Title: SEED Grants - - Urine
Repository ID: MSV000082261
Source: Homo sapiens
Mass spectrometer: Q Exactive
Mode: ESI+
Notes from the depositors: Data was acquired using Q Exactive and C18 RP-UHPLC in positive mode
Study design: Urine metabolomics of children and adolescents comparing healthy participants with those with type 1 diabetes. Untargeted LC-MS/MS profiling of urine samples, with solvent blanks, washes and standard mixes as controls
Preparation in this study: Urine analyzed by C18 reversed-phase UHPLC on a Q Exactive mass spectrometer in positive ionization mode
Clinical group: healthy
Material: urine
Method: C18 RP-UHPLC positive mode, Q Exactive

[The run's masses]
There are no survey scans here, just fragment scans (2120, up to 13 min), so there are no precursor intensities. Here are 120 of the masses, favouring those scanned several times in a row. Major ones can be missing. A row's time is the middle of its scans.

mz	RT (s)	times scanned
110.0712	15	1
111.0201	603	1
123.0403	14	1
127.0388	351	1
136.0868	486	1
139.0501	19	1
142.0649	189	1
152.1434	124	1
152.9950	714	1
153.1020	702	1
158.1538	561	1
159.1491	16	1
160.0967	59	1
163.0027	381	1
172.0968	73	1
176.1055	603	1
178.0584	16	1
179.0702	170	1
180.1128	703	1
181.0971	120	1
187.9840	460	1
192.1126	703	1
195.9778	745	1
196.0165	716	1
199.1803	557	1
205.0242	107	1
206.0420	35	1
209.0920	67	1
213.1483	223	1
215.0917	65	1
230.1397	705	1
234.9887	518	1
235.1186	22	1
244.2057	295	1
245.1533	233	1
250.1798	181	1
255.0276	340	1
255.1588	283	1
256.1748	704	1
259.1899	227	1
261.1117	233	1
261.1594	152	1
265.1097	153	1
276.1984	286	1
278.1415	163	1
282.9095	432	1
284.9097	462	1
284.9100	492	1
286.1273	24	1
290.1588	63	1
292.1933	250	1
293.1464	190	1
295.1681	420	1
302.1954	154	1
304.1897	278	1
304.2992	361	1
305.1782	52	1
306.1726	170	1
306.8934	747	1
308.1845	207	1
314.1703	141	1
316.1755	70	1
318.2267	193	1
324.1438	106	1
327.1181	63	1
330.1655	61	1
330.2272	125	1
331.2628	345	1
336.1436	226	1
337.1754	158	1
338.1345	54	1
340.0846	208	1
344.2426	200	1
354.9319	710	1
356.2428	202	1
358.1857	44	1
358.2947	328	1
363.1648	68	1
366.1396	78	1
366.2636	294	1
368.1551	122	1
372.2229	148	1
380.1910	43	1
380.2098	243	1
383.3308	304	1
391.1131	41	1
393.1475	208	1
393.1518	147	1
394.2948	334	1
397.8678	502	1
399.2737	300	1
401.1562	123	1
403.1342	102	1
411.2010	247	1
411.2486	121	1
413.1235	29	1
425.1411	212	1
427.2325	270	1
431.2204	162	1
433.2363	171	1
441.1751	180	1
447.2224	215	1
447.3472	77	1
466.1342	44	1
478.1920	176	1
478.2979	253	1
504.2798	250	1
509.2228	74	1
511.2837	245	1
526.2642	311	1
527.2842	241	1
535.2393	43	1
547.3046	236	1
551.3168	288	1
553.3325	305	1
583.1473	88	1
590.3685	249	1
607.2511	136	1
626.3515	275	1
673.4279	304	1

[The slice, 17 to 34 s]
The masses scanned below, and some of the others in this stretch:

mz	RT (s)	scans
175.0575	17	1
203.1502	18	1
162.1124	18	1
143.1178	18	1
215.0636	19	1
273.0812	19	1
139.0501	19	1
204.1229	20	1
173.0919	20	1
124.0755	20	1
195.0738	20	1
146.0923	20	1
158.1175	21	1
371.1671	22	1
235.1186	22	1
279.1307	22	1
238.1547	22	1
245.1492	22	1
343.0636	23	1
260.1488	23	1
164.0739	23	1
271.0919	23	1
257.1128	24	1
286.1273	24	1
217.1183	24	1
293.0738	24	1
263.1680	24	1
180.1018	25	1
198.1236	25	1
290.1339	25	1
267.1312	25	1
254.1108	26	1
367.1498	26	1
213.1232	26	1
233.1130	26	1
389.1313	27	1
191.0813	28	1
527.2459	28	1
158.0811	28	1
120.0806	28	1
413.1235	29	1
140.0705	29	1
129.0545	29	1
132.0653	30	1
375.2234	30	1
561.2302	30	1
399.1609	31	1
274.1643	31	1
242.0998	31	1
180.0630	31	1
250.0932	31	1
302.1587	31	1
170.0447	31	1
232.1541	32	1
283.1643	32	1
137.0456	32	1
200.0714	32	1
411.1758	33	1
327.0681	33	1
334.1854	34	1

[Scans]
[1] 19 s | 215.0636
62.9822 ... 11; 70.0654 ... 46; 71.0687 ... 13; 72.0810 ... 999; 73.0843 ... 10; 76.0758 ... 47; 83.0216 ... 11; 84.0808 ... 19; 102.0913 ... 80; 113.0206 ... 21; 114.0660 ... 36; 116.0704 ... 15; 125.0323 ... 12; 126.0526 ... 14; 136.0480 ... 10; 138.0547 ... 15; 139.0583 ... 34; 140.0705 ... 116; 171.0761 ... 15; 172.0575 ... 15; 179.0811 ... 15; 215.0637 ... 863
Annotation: Ion formula probably C6H12N2NaO5+. Another ion of the same compound would help confirm this.
Peak assignments: 70.0654 C4H8N+ | 72.0810 C4H10N+ | 76.0758 C3H10NO+ | 102.0913 C5H12NO+ | 215.0637 precursor

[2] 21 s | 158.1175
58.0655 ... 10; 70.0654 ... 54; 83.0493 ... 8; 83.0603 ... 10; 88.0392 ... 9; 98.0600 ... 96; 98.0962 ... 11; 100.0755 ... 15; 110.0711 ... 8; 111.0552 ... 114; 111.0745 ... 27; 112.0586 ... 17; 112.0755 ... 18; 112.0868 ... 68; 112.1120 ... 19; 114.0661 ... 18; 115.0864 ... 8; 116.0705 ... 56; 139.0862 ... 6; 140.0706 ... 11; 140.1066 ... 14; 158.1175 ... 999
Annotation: C8H16NO2+; most likely C8H15NO2 as [M+H]+. No structure assigned.
Peak assignments: 58.0655 C3H8N+ | 70.0654 C4H8N+ (loss of C4H8O2) | 83.0493 C5H7O+ (loss of C3H9NO) | 88.0392 C3H6NO2+ (loss of C5H10) | 98.0600 C5H8NO+ (loss of C3H8O) | 98.0962 C6H12N+ (loss of C2H4O2) | 100.0755 C5H10NO+ (loss of C3H6O) | 112.0755 C6H10NO+ (loss of C2H6O) | 112.1120 C7H14N+ (loss of CH2O2) | 116.0705 C5H10NO2+ (loss of C3H6) | 140.1066 C8H14NO+ (loss of H2O) | 158.1175 precursor

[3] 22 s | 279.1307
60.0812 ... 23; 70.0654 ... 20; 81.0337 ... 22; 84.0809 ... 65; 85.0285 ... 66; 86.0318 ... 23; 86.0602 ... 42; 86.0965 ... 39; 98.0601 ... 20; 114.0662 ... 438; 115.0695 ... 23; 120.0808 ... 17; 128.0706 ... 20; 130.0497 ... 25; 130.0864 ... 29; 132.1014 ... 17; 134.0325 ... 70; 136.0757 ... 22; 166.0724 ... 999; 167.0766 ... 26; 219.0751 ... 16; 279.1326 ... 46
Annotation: Small ions: 166.0724 C6H8N5O+, 114.0662 C4H8N3O+, 85.0285 C4H5O2+, 84.0809 C5H10N+.

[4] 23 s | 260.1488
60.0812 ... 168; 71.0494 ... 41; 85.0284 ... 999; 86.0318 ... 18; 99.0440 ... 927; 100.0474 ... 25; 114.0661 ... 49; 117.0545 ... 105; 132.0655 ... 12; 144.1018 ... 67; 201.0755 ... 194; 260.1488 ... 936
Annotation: acylcarnitine; CAR 5:1;O; C12H21NO5; [M+H]+.
Peak assignments: 60.0812 C3H10N+ | 71.0494 C4H7O+ | 85.0284 C4H5O2+ | 99.0440 C5H7O2+ | 117.0545 C5H9O3+ | 144.1018 C7H14NO2+ | 201.0755 C9H13O5+ (loss of C3H9N) | 260.1488 precursor

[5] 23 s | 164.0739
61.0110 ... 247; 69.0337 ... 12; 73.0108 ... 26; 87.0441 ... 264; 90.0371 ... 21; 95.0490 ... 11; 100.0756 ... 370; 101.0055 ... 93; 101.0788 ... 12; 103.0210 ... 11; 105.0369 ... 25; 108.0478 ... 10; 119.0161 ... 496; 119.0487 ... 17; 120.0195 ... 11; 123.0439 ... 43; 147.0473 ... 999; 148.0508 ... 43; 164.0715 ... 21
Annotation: Ion formula C6H14NO2S+; adduct and structure open. Likely class: Carboxylic acids and derivatives.
Peak assignments: 61.0110 C2H5S+ | 87.0441 C4H7O2+ (loss of C2H7NS) | 100.0756 C5H10NO+ (loss of CH4OS) | 101.0055 C4H5OS+ | 119.0161 C4H7O2S+ (loss of C2H7N) | 147.0473 C6H11O2S+ (loss of NH3)

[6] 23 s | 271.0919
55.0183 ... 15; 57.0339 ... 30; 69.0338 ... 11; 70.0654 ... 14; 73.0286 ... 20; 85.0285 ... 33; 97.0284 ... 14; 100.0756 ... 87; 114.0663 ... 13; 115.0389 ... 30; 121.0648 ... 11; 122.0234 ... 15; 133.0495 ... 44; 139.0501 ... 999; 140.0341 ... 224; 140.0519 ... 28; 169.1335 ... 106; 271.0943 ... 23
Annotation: C11H15N2O6+; most likely C11H14N2O6 as [M+H]+. No structure assigned.
Peak assignments: 100.0756 C5H10NO+ | 133.0495 C5H9O4+ | 139.0501 C6H7N2O2+ | 140.0341 C6H6NO3+ | 271.0943 precursor
Candidates for C11H14N2O6 [M+H]+, with the chance of each: 1 Beta-ribofuranosylpyridin-4-one 3-carboxamide, NC(=O)c1cn(C2OC(CO)C(O)C2O)ccc1=O: 14% | NC(=O)c1cccn(C2OC(CO)C(O)C2O)c1=O: 6% | not listed: 80%

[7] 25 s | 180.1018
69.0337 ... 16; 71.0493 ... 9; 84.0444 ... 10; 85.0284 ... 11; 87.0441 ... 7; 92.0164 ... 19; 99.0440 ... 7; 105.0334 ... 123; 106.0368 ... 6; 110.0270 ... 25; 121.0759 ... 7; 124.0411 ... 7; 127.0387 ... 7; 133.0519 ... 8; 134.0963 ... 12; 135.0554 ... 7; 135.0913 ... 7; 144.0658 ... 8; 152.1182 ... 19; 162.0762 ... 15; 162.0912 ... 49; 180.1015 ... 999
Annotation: Ion formula C10H14NO2+; adduct and structure open. May be an in-source fragment.
Peak assignments: 69.0337 C4H5O+ | 71.0493 C4H7O+ | 84.0444 C4H6NO+ (loss of C6H8O) | 85.0284 C4H5O2+ (loss of C6H9N) | 87.0441 C4H7O2+ (loss of C6H7N) | 99.0440 C5H7O2+ (loss of C5H7N) | 105.0334 C7H5O+ (loss of C3H9NO) | 134.0963 C9H12N+ (loss of CH2O2) | 162.0912 C10H12NO+ (loss of H2O) | 180.1015 precursor

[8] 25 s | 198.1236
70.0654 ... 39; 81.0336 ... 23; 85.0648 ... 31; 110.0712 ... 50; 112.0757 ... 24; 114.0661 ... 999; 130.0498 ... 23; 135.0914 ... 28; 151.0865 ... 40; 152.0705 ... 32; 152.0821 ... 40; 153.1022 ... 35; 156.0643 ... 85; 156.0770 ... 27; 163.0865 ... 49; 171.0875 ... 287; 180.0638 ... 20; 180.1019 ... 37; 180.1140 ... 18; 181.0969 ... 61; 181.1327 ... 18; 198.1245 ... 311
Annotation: C9H16N3O2+; most likely C9H15N3O2 as [M+H]+. No structure assigned.
Peak assignments: 110.0712 C5H8N3+ (loss of C4H8O2) | 114.0661 C4H8N3O+ (loss of C5H8O) | 163.0865 C9H11N2O+ (loss of H2O + NH3) | 181.0969 C9H13N2O2+ (loss of NH3) | 198.1245 precursor

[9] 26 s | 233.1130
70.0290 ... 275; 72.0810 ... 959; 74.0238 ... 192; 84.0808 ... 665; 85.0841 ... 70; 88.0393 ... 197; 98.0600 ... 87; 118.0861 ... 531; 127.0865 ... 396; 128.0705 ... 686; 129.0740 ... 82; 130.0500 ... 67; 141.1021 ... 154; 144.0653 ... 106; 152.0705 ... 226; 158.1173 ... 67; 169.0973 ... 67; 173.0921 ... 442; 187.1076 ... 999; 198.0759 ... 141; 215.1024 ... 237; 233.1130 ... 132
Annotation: C9H17N2O5+; most likely C9H16N2O5 as [M+H]+. No structure assigned. Likely class: Carboxylic acids and derivatives.
Peak assignments: 70.0290 C3H4NO+ | 72.0810 C4H10N+ | 74.0238 C2H4NO2+ | 84.0808 C5H10N+ | 88.0393 C3H6NO2+ | 98.0600 C5H8NO+ | 118.0861 C5H12NO2+ | 127.0865 C6H11N2O+ | 128.0705 C6H10NO2+ | 130.0500 C5H8NO3+ | 141.1021 C7H13N2O+ (loss of C2H4O4) | 144.0653 C6H10NO3+ (loss of C3H7NO2) | 152.0705 C8H10NO2+ | 158.1173 C8H16NO2+ (loss of CHNO3) | 169.0973 C8H13N2O2+ (loss of CH2O2 + H2O) | 173.0921 C7H13N2O3+ (loss of C2H4O2) | 187.1076 C8H15N2O3+ (loss of CH2O2) | 198.0759 C9H12NO4+ (loss of H2O + NH3) | 215.1024 C9H15N2O4+ (loss of H2O) | 233.1130 precursor

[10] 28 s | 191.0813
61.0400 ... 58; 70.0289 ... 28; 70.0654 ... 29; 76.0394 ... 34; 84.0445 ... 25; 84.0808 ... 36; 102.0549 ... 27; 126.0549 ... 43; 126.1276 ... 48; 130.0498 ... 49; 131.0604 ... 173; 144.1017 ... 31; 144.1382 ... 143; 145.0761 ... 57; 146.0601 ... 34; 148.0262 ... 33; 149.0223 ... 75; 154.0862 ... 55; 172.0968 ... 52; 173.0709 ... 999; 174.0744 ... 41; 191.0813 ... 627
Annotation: C10H11N2O2+; most likely C10H10N2O2 as [M+H]+. No structure assigned.
Peak assignments: 126.0549 C6H8NO2+ (loss of C4H3N) | 131.0604 C8H7N2+ (loss of C2H4O2) | 145.0761 C9H9N2+ (loss of CH2O2) | 173.0709 C10H9N2O+ (loss of H2O) | 191.0813 precursor
Candidates for C10H10N2O2 [M+H]+, with the chance of each: Procodazole, O=C(O)CCc1nc2ccccc2[nH]1: 26% | not listed: 74%

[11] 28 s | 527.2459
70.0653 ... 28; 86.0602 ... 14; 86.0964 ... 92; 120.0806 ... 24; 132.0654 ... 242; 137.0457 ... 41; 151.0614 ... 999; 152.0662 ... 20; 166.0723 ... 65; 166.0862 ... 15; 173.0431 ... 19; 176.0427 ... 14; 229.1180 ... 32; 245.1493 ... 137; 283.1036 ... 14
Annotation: Small ions: 166.0723 C6H8N5O+, 151.0614 C6H7N4O+, 132.0654 C5H10NO3+, 86.0964 C5H12N+.

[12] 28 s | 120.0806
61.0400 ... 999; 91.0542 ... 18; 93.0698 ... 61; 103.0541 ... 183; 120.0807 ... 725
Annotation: Ion formula C8H10N+; adduct and structure open. Much of the strong signal is not assigned to this ion.

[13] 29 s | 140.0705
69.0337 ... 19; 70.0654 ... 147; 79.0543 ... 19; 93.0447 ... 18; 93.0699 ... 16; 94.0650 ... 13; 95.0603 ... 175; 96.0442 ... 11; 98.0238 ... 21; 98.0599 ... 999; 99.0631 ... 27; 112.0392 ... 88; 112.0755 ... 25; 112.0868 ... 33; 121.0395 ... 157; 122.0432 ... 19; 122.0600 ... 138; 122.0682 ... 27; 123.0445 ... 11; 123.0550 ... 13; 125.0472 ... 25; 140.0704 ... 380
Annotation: Ion formula C7H10NO2+; adduct and structure open. May be an in-source fragment.
Peak assignments: 70.0654 C4H8N+ (loss of C3H2O2) | 98.0599 C5H8NO+ (loss of C2H2O) | 112.0392 C5H6NO2+ (loss of C2H4) | 122.0600 C7H8NO+ (loss of H2O) | 140.0704 precursor

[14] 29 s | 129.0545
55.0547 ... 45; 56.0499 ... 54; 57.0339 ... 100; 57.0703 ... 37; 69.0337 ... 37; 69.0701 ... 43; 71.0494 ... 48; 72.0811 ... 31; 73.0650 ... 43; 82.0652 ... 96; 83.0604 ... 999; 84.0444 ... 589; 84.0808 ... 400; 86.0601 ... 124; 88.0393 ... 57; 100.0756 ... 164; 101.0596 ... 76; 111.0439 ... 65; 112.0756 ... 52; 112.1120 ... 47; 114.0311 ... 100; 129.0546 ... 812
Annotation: Small ions: 111.0439 C6H7O2+, 101.0596 C5H9O2+, 88.0393 C3H6NO2+, 84.0444 C4H6NO+, 83.0604 C4H7N2+, 57.0339 C3H5O+, 56.0499 C3H6N+. Possible markers: 84.0444 (glutamate or glutamine fragment).

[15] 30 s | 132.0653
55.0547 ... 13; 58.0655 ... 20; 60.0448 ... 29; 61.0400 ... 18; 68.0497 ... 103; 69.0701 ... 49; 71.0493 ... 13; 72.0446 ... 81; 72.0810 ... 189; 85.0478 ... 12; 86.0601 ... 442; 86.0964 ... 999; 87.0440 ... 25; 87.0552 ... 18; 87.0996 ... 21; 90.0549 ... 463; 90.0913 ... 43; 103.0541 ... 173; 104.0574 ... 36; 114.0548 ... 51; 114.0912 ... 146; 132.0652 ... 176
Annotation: C5H10NO3+; most likely C5H9NO3 as [M+H]+. No structure assigned.

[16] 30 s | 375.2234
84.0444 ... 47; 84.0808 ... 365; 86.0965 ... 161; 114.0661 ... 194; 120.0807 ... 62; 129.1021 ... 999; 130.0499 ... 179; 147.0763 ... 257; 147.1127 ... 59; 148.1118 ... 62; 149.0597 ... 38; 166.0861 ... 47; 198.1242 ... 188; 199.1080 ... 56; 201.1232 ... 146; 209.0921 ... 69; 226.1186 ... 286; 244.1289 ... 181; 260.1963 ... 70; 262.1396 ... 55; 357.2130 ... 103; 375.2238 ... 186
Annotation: [M+H]+ of C16H30N4O6; a weak lead is Leu-Lys-Asp, CC(C)CC(N)C(=O)NC(CCCCN)C(=O)NC(CC(=O)O)C(=O)O or something close to it.
Peak assignments: 84.0444 C4H6NO+ | 84.0808 C5H10N+ | 86.0965 C5H12N+ | 114.0661 C4H8N3O+ | 120.0807 C8H10N+ | 129.1021 C6H13N2O+ | 130.0499 C5H8NO3+ | 147.0763 C5H11N2O3+ | 147.1127 C6H15N2O2+ | 148.1118 C10H14N+ | 166.0861 C9H12NO2+ | 198.1242 C9H16N3O2+ | 199.1080 C9H15N2O3+ | 201.1232 C9H17N2O3+ | 226.1186 C10H16N3O3+ | 244.1289 C10H18N3O4+ | 260.1963 C12H26N3O3+ | 262.1396 C10H20N3O5+ | 357.2130 C16H29N4O5+ (loss of H2O) | 375.2238 precursor

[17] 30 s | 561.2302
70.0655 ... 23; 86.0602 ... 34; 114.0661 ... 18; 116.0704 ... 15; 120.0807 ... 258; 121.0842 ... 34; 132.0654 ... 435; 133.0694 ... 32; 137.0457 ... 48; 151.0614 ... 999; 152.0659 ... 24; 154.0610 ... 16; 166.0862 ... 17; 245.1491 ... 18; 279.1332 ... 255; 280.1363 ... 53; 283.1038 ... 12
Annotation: Formula candidates: C25H33N6O9+, score 0.09. Small ions: 151.0614 C6H7N4O+, 132.0654 C5H10NO3+, 120.0807 C8H10N+. Possible markers: 120.0807 (phenylalanine immonium).

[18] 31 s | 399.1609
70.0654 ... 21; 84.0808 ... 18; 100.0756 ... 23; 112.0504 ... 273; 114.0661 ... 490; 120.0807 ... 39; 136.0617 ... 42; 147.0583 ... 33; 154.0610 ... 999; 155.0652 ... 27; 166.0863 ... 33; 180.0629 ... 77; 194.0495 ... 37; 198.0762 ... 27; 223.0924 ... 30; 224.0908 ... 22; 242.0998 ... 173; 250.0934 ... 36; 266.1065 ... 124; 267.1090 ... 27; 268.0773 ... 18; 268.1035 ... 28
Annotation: Small ions: 154.0610 C6H8N3O2+, 114.0661 C4H8N3O+, 112.0504 C4H6N3O+.

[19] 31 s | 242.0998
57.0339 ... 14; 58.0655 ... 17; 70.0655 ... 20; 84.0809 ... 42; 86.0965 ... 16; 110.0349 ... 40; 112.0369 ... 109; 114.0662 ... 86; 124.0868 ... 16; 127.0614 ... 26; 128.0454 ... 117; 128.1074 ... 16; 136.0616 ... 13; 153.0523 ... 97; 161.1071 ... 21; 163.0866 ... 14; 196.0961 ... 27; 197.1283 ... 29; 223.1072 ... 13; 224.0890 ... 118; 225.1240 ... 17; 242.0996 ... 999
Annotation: Likely pantothenic acid, CC(C)(CO)C(O)C(=O)NCCC(=O)O or a close isomer (C9H17NO5, [M+Na]+).
Peak assignments: 57.0339 C3H5O+ | 58.0655 C3H8N+ | 70.0655 C4H8N+ | 84.0809 C5H10N+ | 86.0965 C5H12N+ | 112.0369 C3H7NNaO2+ | 128.1074 C7H14NO+ | 153.0523 C6H10NaO3+ (loss of C3H7NO2) | 224.0890 C9H15NNaO4+ (loss of H2O) | 242.0996 precursor
Candidates for C9H17NO5 [M+Na]+, with the chance of each: pantothenic acid, CC(C)(CO)C(O)C(=O)NCCC(=O)O: 40% | not listed: 60%

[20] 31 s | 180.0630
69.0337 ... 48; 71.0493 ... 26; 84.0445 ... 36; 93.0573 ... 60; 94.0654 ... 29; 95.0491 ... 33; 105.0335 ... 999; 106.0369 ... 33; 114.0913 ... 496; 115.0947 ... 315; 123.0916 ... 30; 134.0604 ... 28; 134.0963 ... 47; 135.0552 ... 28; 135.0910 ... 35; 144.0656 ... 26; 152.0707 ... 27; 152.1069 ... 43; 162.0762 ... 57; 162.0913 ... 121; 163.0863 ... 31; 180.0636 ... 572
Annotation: Ion formula C7H11NNaO3+; adduct and structure open. Another ion of the same compound would help confirm this.
Peak assignments: 69.0337 C4H5O+ | 105.0335 C7H5O+ | 180.0636 precursor

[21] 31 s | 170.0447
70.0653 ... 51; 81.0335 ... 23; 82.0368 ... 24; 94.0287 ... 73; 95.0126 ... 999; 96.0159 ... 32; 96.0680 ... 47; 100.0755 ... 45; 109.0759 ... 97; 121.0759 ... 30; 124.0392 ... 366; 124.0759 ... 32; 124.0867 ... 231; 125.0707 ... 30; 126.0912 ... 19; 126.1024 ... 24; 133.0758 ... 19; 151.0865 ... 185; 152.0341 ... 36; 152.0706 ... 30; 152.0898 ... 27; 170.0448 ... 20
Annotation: Tentatively N-(2-furoyl)glycine, O=C(O)CNC(=O)c1ccco1 (C7H7NO4, [M+H]+). A better scan would help confirm this.
Peak assignments: 70.0653 C4H8N+ (loss of C3O4) | 94.0287 C5H4NO+ (loss of C2H4O3) | 95.0126 C5H3O2+ (loss of C2H5NO2) | 124.0392 C6H6NO2+ (loss of CH2O2) | 170.0448 precursor
Candidates for C7H7NO4 [M+H]+, with the chance of each: N-(2-furoyl)glycine, O=C(O)CNC(=O)c1ccco1: 55% | not listed: 45%

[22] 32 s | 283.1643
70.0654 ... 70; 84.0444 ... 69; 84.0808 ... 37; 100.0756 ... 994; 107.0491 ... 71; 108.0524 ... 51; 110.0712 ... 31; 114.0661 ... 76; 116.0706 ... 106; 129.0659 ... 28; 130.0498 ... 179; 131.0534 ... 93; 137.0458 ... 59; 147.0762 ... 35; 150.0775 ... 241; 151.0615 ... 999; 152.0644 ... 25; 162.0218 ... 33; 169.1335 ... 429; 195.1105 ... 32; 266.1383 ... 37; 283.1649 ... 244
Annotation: Ion formula probably C14H23N2O4+. Another ion of the same compound would help confirm this.
Peak assignments: 70.0654 C4H8N+ | 84.0444 C4H6NO+ | 100.0756 C5H10NO+ | 107.0491 C7H7O+ | 116.0706 C5H10NO2+ | 130.0498 C5H8NO3+ | 169.1335 C9H17N2O+ | 283.1649 precursor

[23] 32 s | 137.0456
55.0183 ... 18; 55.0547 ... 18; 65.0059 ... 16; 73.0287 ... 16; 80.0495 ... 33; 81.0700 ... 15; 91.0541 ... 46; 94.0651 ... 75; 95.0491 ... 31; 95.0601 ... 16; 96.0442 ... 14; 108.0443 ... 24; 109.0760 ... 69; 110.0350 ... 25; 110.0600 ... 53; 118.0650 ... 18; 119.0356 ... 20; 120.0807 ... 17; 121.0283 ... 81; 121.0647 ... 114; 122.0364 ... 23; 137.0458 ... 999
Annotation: C5H5N4O+; most likely C5H4N4O as [M+H]+. No structure assigned.

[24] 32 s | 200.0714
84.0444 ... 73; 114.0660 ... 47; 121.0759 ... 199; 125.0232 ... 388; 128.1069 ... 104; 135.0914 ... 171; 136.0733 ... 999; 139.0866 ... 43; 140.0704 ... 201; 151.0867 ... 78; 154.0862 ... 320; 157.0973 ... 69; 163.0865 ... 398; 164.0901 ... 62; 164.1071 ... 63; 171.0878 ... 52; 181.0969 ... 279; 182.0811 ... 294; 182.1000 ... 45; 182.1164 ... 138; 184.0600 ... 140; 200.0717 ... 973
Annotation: Ion formula probably C7H15NNaO2S+. Another ion of the same compound would help confirm this.

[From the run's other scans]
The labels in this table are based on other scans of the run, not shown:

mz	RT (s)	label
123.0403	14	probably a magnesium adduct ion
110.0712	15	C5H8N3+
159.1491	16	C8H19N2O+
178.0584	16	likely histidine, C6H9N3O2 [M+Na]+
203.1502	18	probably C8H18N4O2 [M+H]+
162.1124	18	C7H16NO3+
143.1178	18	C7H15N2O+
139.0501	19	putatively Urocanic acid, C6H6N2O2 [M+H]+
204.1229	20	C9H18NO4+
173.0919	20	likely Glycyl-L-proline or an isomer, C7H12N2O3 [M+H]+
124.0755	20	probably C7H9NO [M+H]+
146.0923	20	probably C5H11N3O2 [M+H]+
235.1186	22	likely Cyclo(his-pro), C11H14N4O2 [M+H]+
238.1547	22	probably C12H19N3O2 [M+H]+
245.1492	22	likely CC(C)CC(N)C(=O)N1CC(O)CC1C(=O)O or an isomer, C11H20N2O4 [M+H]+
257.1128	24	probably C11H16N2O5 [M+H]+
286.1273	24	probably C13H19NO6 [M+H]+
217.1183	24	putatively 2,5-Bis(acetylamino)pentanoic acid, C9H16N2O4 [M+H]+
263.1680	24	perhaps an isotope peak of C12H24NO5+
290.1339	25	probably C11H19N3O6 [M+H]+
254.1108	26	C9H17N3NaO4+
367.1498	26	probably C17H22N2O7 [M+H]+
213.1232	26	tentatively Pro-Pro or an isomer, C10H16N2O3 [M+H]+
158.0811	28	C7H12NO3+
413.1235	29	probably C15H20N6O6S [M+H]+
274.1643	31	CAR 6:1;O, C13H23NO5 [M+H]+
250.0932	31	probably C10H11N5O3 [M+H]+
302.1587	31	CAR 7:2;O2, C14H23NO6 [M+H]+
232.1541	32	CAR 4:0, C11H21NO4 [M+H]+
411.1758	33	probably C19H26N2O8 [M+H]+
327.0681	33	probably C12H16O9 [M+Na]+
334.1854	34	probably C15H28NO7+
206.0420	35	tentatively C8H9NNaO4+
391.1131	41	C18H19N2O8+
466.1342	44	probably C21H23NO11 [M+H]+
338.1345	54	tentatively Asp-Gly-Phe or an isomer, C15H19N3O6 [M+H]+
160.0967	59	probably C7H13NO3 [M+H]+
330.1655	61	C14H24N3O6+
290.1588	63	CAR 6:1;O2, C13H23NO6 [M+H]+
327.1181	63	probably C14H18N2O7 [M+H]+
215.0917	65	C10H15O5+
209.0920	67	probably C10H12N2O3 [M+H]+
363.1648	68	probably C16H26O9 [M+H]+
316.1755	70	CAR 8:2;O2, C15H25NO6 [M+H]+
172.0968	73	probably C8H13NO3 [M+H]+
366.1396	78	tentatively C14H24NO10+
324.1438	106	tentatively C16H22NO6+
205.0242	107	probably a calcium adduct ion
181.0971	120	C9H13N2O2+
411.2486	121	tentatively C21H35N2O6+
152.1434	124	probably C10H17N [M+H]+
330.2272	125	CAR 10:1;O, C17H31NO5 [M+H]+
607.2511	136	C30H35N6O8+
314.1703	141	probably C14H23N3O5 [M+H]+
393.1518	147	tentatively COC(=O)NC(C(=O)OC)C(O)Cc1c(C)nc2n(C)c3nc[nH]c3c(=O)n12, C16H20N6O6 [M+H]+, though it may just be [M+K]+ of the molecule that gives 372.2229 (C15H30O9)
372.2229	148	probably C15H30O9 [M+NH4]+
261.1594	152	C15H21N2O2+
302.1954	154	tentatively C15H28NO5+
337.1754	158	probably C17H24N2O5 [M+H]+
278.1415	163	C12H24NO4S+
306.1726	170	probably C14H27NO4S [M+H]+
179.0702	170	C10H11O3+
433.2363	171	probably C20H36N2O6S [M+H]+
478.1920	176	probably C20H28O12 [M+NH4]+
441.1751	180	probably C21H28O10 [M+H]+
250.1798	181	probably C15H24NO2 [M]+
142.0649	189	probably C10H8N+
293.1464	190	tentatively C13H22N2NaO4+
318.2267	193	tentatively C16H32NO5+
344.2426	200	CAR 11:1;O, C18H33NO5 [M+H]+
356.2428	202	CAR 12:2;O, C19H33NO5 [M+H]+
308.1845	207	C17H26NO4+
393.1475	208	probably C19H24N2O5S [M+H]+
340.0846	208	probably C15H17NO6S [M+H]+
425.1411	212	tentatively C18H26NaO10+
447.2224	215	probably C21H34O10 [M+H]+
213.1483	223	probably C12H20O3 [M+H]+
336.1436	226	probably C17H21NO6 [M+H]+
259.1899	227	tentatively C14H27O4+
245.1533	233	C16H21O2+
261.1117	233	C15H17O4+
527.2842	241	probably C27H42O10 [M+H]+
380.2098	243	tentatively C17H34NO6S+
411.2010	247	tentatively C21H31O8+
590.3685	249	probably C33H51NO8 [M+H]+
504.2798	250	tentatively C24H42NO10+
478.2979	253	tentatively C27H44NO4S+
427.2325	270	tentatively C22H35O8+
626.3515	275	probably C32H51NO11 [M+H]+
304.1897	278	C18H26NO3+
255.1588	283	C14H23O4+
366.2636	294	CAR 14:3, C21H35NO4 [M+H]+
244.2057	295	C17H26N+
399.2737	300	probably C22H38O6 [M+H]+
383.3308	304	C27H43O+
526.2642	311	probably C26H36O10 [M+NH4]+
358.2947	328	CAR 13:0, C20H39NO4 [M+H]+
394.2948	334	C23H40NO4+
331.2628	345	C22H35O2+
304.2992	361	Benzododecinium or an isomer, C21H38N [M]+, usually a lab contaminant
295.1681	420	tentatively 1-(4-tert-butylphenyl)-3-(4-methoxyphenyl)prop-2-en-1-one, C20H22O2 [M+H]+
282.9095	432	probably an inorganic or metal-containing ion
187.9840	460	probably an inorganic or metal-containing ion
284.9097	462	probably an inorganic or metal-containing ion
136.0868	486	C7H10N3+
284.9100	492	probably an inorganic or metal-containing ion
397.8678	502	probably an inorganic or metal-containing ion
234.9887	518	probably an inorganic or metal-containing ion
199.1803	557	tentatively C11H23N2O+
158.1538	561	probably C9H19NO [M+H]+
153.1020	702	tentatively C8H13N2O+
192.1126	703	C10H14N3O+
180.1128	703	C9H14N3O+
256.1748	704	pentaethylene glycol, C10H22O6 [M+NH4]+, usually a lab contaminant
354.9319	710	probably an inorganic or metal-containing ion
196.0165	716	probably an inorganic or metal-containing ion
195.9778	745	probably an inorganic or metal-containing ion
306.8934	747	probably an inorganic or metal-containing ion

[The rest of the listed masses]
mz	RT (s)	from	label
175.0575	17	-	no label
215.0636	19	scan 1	tentatively C6H12N2NaO5+
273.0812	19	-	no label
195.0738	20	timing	probably [M+Na]+ of the molecule that gives 173.0919 (likely Glycyl-L-proline or an isomer)
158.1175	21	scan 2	probably C8H15NO2 [M+H]+
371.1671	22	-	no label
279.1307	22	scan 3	no label
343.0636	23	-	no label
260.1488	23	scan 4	CAR 5:1;O, C12H21NO5 [M+H]+
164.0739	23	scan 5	C6H14NO2S+
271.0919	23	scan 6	probably C11H14N2O6 [M+H]+
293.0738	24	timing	probably [M+Na]+ of the molecule that gives 271.0919 (C11H14N2O6)
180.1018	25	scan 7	C10H14NO2+
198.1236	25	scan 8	probably C9H15N3O2 [M+H]+
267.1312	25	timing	probably [M+Na]+ of the molecule that gives 245.1492 (likely CC(C)CC(N)C(=O)N1CC(O)CC1C(=O)O or an isomer)
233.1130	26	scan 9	probably C9H16N2O5 [M+H]+
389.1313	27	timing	probably [M+Na]+ of the molecule that gives 367.1498 (C17H22N2O7)
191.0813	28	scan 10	probably C10H10N2O2 [M+H]+
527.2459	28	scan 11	no label
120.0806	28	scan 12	probably C8H10N+ (the spectrum may be mixed)
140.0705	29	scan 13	C7H10NO2+
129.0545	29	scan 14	no label
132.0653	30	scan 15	probably C5H9NO3 [M+H]+
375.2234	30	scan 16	tentatively Leu-Lys-Asp or an isomer, C16H30N4O6 [M+H]+
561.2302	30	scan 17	no label
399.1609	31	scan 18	no label
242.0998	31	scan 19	likely pantothenic acid or an isomer, C9H17NO5 [M+Na]+
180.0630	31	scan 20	probably C7H11NNaO3+
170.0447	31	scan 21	tentatively N-(2-furoyl)glycine, C7H7NO4 [M+H]+
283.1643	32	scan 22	tentatively C14H23N2O4+
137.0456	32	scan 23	probably C5H4N4O [M+H]+
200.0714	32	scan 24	tentatively C7H15NNaO2S+
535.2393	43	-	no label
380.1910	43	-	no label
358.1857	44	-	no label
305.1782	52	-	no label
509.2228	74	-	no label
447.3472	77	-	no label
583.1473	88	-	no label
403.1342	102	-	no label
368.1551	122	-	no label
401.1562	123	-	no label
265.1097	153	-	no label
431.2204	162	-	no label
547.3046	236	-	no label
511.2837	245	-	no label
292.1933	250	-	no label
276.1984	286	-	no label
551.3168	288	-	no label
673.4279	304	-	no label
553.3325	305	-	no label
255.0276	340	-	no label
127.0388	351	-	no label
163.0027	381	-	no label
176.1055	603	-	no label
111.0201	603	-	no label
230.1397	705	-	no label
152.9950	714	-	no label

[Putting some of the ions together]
- At 20 s, 2 masses probably come from one molecule, likely Glycyl-L-proline or an isomer (C7H12N2O3): 173.0919 [M+H]+ and 195.0738 [M+Na]+.
- At 22 s, 2 masses probably come from one molecule, likely CC(C)CC(N)C(=O)N1CC(O)CC1C(=O)O or an isomer (C11H20N2O4): 245.1492 [M+H]+ and 267.1312 [M+Na]+.
- At 23 s, 2 masses probably come from one molecule, C11H14N2O6: 271.0919 [M+H]+ and 293.0738 [M+Na]+.
- At 26 s, 2 masses probably come from one molecule, C17H22N2O7: 367.1498 [M+H]+ and 389.1313 [M+Na]+.